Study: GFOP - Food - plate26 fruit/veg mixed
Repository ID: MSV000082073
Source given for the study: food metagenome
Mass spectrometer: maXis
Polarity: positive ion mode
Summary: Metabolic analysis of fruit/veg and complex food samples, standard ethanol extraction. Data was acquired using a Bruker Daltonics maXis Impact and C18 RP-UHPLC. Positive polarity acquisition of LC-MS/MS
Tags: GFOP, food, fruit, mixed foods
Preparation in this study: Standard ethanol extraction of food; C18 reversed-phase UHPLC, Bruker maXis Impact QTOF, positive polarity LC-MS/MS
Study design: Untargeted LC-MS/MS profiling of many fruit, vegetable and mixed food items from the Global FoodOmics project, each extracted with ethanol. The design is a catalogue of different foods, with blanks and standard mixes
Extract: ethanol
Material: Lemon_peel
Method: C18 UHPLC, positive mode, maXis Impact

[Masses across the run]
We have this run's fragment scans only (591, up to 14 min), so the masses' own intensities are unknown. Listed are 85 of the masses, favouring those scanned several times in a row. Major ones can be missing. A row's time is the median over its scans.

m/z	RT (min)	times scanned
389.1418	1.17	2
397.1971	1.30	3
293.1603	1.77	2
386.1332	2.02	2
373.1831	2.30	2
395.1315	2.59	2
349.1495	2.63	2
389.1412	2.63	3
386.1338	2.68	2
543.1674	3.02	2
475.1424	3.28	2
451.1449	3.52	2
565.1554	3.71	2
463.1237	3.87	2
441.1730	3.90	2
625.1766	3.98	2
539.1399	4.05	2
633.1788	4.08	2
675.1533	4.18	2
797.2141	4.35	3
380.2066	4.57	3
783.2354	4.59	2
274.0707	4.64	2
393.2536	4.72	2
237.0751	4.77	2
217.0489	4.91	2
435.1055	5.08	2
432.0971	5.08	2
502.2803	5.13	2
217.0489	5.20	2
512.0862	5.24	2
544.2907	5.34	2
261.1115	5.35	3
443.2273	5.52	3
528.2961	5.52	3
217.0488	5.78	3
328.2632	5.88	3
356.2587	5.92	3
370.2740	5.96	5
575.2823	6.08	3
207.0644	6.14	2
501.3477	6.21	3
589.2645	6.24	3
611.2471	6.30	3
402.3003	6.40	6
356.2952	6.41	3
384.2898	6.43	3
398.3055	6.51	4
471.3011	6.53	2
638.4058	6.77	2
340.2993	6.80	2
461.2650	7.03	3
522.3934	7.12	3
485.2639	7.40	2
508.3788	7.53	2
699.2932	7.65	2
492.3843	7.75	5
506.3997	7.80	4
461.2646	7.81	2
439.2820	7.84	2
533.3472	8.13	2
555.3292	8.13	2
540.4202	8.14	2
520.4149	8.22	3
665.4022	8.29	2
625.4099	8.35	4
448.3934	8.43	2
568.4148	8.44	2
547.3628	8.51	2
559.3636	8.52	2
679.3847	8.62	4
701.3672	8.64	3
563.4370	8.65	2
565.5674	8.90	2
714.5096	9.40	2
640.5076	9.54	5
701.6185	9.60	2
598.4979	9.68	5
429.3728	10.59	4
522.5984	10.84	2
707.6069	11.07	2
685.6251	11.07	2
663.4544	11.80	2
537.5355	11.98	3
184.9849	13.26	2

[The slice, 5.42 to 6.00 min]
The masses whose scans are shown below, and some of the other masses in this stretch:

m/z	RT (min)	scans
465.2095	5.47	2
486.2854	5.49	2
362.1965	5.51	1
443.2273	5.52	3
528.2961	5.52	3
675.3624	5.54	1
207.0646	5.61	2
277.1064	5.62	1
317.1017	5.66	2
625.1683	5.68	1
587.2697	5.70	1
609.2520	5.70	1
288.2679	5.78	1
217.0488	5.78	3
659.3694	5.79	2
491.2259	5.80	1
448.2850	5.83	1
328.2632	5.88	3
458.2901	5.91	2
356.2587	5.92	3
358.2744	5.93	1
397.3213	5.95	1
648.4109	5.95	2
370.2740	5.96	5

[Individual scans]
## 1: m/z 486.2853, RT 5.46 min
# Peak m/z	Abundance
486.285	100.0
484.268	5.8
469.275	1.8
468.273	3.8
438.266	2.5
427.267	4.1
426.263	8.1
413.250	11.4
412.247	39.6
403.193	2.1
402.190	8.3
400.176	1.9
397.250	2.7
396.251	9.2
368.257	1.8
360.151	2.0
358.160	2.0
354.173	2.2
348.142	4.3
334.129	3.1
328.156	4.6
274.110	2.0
Tentative composition C28H40NO6+. (p = 0.53).
Assigned peaks:
334.129 = C17H20NO6+
348.142 = C18H22NO6+
368.257 = C24H34NO2+
396.251 = C25H34NO3+ (C3H6O3 lost)
400.176 = C22H26NO6+ (C6H14 lost)
402.190 = C22H28NO6+ (C6H12 lost)
412.247 = C25H34NO4+ (C3H6O2 lost)
426.263 = C26H36NO4+ (C2H4O2 lost)
468.273 = C28H38NO5+ (H2O lost)
486.285 = C28H40NO6+ precursor

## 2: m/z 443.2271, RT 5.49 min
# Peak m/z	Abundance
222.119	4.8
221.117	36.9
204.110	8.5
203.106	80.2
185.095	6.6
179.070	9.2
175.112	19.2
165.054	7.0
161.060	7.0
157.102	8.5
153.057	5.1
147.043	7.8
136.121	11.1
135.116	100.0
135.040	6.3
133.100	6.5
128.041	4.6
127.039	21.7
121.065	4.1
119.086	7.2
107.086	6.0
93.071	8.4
Tentative composition C22H35O9+. (p = 0.65).
Assigned peaks:
93.071 = C7H9+
107.086 = C8H11+
119.086 = C9H11+
121.065 = C8H9O+
127.039 = C6H7O3+
133.100 = C10H13+
135.116 = C10H15+
147.043 = C9H7O2+
161.060 = C10H9O2+
165.054 = C9H9O3+
175.112 = C12H15O+
179.070 = C10H11O3+
185.095 = C13H13O+
203.106 = C13H15O2+
221.117 = C13H17O3+

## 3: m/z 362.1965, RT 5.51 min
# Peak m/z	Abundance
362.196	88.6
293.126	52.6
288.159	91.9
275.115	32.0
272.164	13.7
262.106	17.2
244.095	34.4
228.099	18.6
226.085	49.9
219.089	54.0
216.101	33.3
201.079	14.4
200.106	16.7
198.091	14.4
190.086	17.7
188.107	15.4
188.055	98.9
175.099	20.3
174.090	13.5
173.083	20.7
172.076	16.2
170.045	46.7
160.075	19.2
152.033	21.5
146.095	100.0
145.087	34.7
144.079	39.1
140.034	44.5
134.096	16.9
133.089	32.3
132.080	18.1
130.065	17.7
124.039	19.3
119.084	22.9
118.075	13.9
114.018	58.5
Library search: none. Tentative formulas, best first: C20H28NO5+, score 0.69. If C20H28NO5+: assigned product ions: 288.159 C17H22NO3+, 272.164 C17H22NO2+, 262.106 C14H16NO4+, 244.095 C14H14NO3+, 228.099 C14H14NO2+, 216.101 C13H14NO2+, 200.106 C13H14NO+, 198.091 C13H12NO+, 190.086 C11H12NO2+, 188.107 C12H14NO+, 188.055 C7H10NO5+, 174.090 C11H12NO+, 172.076 C11H10NO+, 170.045 C7H8NO4+, 160.075 C10H10NO+, 152.033 C7H6NO3+, 146.095 C10H12N+, 144.079 C10H10N+, 140.034 C6H6NO3+, 134.096 C9H12N+, 132.080 C9H10N+, 130.065 C9H8N+, 124.039 C6H6NO2+, 119.084 C9H11+, 114.018 C4H4NO3+.

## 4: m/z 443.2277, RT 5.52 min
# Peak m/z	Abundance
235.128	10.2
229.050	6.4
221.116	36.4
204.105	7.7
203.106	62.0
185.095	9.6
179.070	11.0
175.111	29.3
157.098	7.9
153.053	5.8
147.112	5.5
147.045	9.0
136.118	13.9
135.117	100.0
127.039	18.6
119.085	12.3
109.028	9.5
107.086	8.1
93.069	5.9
Tentative composition C22H35O9+. (p = 0.65).
Assigned peaks:
93.069 = C7H9+
107.086 = C8H11+
109.028 = C6H5O2+
119.085 = C9H11+
127.039 = C6H7O3+
135.117 = C10H15+
147.045 = C9H7O2+
153.053 = C8H9O3+
175.111 = C12H15O+
179.070 = C10H11O3+
185.095 = C13H13O+
203.106 = C13H15O2+
221.116 = C13H17O3+
229.050 = C13H9O4+

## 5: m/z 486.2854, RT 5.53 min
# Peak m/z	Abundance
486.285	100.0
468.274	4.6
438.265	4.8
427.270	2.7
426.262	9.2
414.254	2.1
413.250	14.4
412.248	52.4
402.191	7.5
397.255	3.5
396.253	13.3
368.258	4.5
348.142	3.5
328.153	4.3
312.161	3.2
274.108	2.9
Tentative composition C28H40NO6+. (p = 0.53).
Assigned peaks:
274.108 = C15H16NO4+
328.153 = C19H22NO4+
348.142 = C18H22NO6+
368.258 = C24H34NO2+
396.253 = C25H34NO3+ (C3H6O3 lost)
402.191 = C22H28NO6+ (C6H12 lost)
412.248 = C25H34NO4+ (C3H6O2 lost)
426.262 = C26H36NO4+ (C2H4O2 lost)
438.265 = C27H36NO4+ (CH4O2 lost)
468.274 = C28H38NO5+ (H2O lost)
486.285 = C28H40NO6+ precursor

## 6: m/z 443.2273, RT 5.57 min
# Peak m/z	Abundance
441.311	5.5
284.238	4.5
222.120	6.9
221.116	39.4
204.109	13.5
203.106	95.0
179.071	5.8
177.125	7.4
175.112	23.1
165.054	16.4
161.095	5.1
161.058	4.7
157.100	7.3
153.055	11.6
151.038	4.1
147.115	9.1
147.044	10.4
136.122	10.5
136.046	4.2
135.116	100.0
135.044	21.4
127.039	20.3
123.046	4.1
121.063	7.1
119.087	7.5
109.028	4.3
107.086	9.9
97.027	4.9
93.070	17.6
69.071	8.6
Tentative composition C22H35O9+. (p = 0.65).
Assigned peaks:
69.071 = C5H9+
93.070 = C7H9+
97.027 = C5H5O2+
107.086 = C8H11+
109.028 = C6H5O2+
127.039 = C6H7O3+
135.044 = C8H7O2+
135.116 = C10H15+
147.044 = C9H7O2+
147.115 = C11H15+
151.038 = C8H7O3+
153.055 = C8H9O3+
157.100 = C12H13+
161.058 = C10H9O2+
161.095 = C11H13O+
165.054 = C9H9O3+
175.112 = C12H15O+
177.125 = C12H17O+
179.071 = C10H11O3+
203.106 = C13H15O2+
221.116 = C13H17O3+

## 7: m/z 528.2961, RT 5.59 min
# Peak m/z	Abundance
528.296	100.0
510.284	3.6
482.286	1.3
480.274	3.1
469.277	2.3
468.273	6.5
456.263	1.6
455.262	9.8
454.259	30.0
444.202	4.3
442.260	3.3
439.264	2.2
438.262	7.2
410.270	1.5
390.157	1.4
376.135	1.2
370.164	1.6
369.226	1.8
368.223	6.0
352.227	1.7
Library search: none. Tentative formulas, best first: C30H42NO7+, score 0.88. If C30H42NO7+: fragment formulas: 510.284 C30H40NO6+, 482.286 C29H40NO5+, 480.274 C29H38NO5+, 468.273 C28H38NO5+, 454.259 C27H36NO5+, 444.202 C24H30NO7+, 442.260 C26H36NO5+, 438.262 C27H36NO4+, 410.270 C26H36NO3+, 376.135 C19H22NO7+, 370.164 C21H24NO5+, 368.223 C23H30NO3+, 352.227 C23H30NO2+. Neutral losses: H2O to 510.284, C2H4O2 to 468.273.

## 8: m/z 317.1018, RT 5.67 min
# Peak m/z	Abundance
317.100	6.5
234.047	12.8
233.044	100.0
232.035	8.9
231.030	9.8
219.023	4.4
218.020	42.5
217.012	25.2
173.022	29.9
Tentatively Byakangelicol, COc1c2ccoc2c(OCC2OC2(C)C)c2oc(=O)ccc12 or a related isomer (C17H16O6, [M+H]+). (p = 0.59).
Ranked candidates for C17H16O6 [M+H]+:
Byakangelicol, COc1c2ccoc2c(OCC2OC2(C)C)c2oc(=O)ccc12, p=14%
Isobyakangelicol, COc1c2ccoc2c(OCC(=O)C(C)C)c2oc(=O)ccc12, p=10%
Apaensin, C=C(C)C(O)COc1c2ccoc2c(OC)c2oc(=O)ccc12, p=5%
other, p=71%
Assigned peaks:
233.044 = C12H9O5+ (C5H8O lost)
317.100 = C17H17O6+ precursor

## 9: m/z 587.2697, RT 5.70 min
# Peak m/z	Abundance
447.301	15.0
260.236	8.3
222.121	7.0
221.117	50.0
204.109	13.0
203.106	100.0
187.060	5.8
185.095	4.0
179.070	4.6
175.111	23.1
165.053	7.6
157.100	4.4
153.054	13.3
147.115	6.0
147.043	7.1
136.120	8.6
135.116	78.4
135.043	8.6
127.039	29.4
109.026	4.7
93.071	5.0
Tentative composition C28H43O13+. (p = 0.83).
Assigned peaks:
93.071 = C7H9+
127.039 = C6H7O3+
135.043 = C8H7O2+
135.116 = C10H15+
147.043 = C9H7O2+
147.115 = C11H15+
153.054 = C8H9O3+
157.100 = C12H13+
165.053 = C9H9O3+
175.111 = C12H15O+
179.070 = C10H11O3+
185.095 = C13H13O+
187.060 = C8H11O5+
203.106 = C13H15O2+
221.117 = C13H17O3+

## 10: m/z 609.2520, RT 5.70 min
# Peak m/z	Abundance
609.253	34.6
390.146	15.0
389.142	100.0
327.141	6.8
Tentative composition C28H42NaO13+. Another ion of the same compound would help confirm this. (p = 0.82)

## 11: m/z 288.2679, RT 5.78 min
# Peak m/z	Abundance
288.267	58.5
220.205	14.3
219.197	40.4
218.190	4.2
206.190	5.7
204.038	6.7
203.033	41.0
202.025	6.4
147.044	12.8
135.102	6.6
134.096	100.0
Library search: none. Formula: undetermined. Neutral losses: C5H8 to 220.205. Low-mass fragments fit 134.096 C9H12N+.

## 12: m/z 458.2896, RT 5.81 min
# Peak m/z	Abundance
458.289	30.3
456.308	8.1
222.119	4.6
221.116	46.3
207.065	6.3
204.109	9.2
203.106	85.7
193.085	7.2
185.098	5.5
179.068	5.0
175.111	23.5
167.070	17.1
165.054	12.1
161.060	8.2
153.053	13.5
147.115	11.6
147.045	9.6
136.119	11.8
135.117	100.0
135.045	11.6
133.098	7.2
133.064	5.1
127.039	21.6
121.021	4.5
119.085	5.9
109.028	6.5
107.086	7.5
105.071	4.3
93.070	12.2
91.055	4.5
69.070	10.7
Tentative composition C27H40NO5+. (p = 0.84).
Assigned peaks:
69.070 = C5H9+
91.055 = C7H7+
93.070 = C7H9+
105.071 = C8H9+
107.086 = C8H11+
109.028 = C6H5O2+
119.085 = C9H11+
127.039 = C6H7O3+
133.064 = C9H9O+
135.045 = C8H7O2+
135.117 = C10H15+
147.115 = C11H15+
153.053 = C8H9O3+
161.060 = C10H9O2+
165.054 = C9H9O3+
167.070 = C9H11O3+
175.111 = C12H15O+
193.085 = C11H13O3+
203.106 = C13H15O2+
207.065 = C11H11O4+
221.116 = C13H17O3+
458.289 = C27H40NO5+ precursor

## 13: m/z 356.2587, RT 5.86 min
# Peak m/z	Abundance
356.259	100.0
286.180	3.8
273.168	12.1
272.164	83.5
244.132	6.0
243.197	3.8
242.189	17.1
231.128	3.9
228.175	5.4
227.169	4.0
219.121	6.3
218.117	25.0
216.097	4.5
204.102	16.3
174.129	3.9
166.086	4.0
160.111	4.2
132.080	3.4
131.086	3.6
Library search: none. Tentative formulas, best first: C23H34NO2+, score 0.71. The first would be C23H33NO2 as [M+H]+. If C23H34NO2+: peaks explained: 286.180 C18H24NO2+, 272.164 C17H22NO2+, 244.132 C15H18NO2+, 242.189 C17H24N+, 228.175 C16H22N+, 218.117 C13H16NO2+, 204.102 C12H14NO2+, 166.086 C9H12NO2+, 160.111 C11H14N+, 132.080 C9H10N+, 131.086 C10H11+.

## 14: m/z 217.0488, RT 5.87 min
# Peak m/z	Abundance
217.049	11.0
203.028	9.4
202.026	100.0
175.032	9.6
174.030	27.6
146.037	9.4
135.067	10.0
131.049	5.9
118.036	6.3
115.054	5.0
[M+H]+ of C12H8O4; probably Bergapten, COc1c2ccoc2cc2oc(=O)ccc12 or a near isomer. (p = 0.74).
Ranked candidates for C12H8O4 [M+H]+:
Bergapten, COc1c2ccoc2cc2oc(=O)ccc12, p=23%
methoxsalen, COc1c2occc2cc2ccc(=O)oc12, p=6%
4-methoxyfuro[2,3-f]chromen-7-one, COc1cc2oc(=O)ccc2c2occc12, p=6%
other, p=65%
Assigned peaks:
115.054 = C9H7+
131.049 = C9H7O+ (C3H2O3 lost)
217.049 = C12H9O4+ precursor

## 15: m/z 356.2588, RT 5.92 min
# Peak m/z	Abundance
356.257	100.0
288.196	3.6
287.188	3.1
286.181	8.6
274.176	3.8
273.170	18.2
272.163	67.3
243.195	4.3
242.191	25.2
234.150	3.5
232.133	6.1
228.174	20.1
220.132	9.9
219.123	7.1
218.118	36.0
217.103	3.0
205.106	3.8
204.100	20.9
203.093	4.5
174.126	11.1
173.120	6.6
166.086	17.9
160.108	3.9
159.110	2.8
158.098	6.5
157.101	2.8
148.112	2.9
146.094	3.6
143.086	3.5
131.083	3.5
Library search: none. Tentative formulas, best first: C23H34NO2+, score 0.80. The first would be C23H33NO2 as [M+H]+. If C23H34NO2+: assigned product ions: 288.196 C18H26NO2+, 286.181 C18H24NO2+, 272.163 C17H22NO2+, 242.191 C17H24N+, 232.133 C14H18NO2+, 228.174 C16H22N+, 220.132 C13H18NO2+, 218.118 C13H16NO2+, 204.100 C12H14NO2+, 174.126 C12H16N+, 166.086 C9H12NO2+, 157.101 C12H13+, 148.112 C10H14N+, 143.086 C11H11+.

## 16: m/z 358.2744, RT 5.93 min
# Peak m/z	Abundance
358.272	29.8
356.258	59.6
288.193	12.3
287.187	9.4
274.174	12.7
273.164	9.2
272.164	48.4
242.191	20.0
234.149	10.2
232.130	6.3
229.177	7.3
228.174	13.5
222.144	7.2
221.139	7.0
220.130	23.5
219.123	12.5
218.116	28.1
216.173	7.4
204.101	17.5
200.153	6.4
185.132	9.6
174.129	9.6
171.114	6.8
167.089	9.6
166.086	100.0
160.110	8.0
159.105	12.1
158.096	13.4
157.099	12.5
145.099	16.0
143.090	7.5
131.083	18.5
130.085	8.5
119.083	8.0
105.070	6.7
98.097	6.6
Tentative composition C23H36NO2+. (p = 0.54).
Assigned peaks:
98.097 = C6H12N+
105.070 = C8H9+
130.085 = C6H12NO2+
157.099 = C12H13+
158.096 = C11H12N+
166.086 = C9H12NO2+
185.132 = C14H17+
204.101 = C12H14NO2+
216.173 = C15H22N+
218.116 = C13H16NO2+
228.174 = C16H22N+
234.149 = C14H20NO2+
272.164 = C17H22NO2+ (C6H14 lost)
288.193 = C18H26NO2+ (C5H10 lost)
358.272 = C23H36NO2+ precursor

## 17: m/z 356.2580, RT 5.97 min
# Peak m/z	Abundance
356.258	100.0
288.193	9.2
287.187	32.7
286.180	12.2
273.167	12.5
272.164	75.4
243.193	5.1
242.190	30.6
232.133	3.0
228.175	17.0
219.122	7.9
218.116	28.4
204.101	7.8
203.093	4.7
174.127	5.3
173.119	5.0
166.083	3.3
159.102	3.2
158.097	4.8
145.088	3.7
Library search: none. Tentative formulas, best first: C23H34NO2+, score 0.76. The first would be C23H33NO2 as [M+H]+. If C23H34NO2+: assigned ions: 286.180 C18H24NO2+, 272.164 C17H22NO2+, 242.190 C17H24N+, 232.133 C14H18NO2+, 228.175 C16H22N+, 218.116 C13H16NO2+, 204.101 C12H14NO2+, 174.127 C12H16N+, 158.097 C11H12N+.

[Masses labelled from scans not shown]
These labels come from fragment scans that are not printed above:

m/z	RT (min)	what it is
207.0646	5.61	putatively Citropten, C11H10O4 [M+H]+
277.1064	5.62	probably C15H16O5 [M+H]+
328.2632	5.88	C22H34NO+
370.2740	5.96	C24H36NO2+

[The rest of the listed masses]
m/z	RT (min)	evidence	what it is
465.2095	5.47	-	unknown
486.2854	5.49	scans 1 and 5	tentatively C28H40NO6+
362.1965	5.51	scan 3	unknown
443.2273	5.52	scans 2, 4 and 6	tentatively C22H35O9+
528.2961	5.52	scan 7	unknown
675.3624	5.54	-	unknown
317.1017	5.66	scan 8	tentatively Byakangelicol or an isomer, C17H16O6 [M+H]+
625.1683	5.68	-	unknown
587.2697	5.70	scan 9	tentatively C28H43O13+
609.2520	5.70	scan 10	tentatively C28H42NaO13+
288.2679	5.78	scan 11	unknown
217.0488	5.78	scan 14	likely Bergapten or an isomer, C12H8O4 [M+H]+
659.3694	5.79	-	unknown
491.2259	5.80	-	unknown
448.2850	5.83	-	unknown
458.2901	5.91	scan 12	tentatively C27H40NO5+
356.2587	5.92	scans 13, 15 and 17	unknown
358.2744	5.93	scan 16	tentatively C23H36NO2+
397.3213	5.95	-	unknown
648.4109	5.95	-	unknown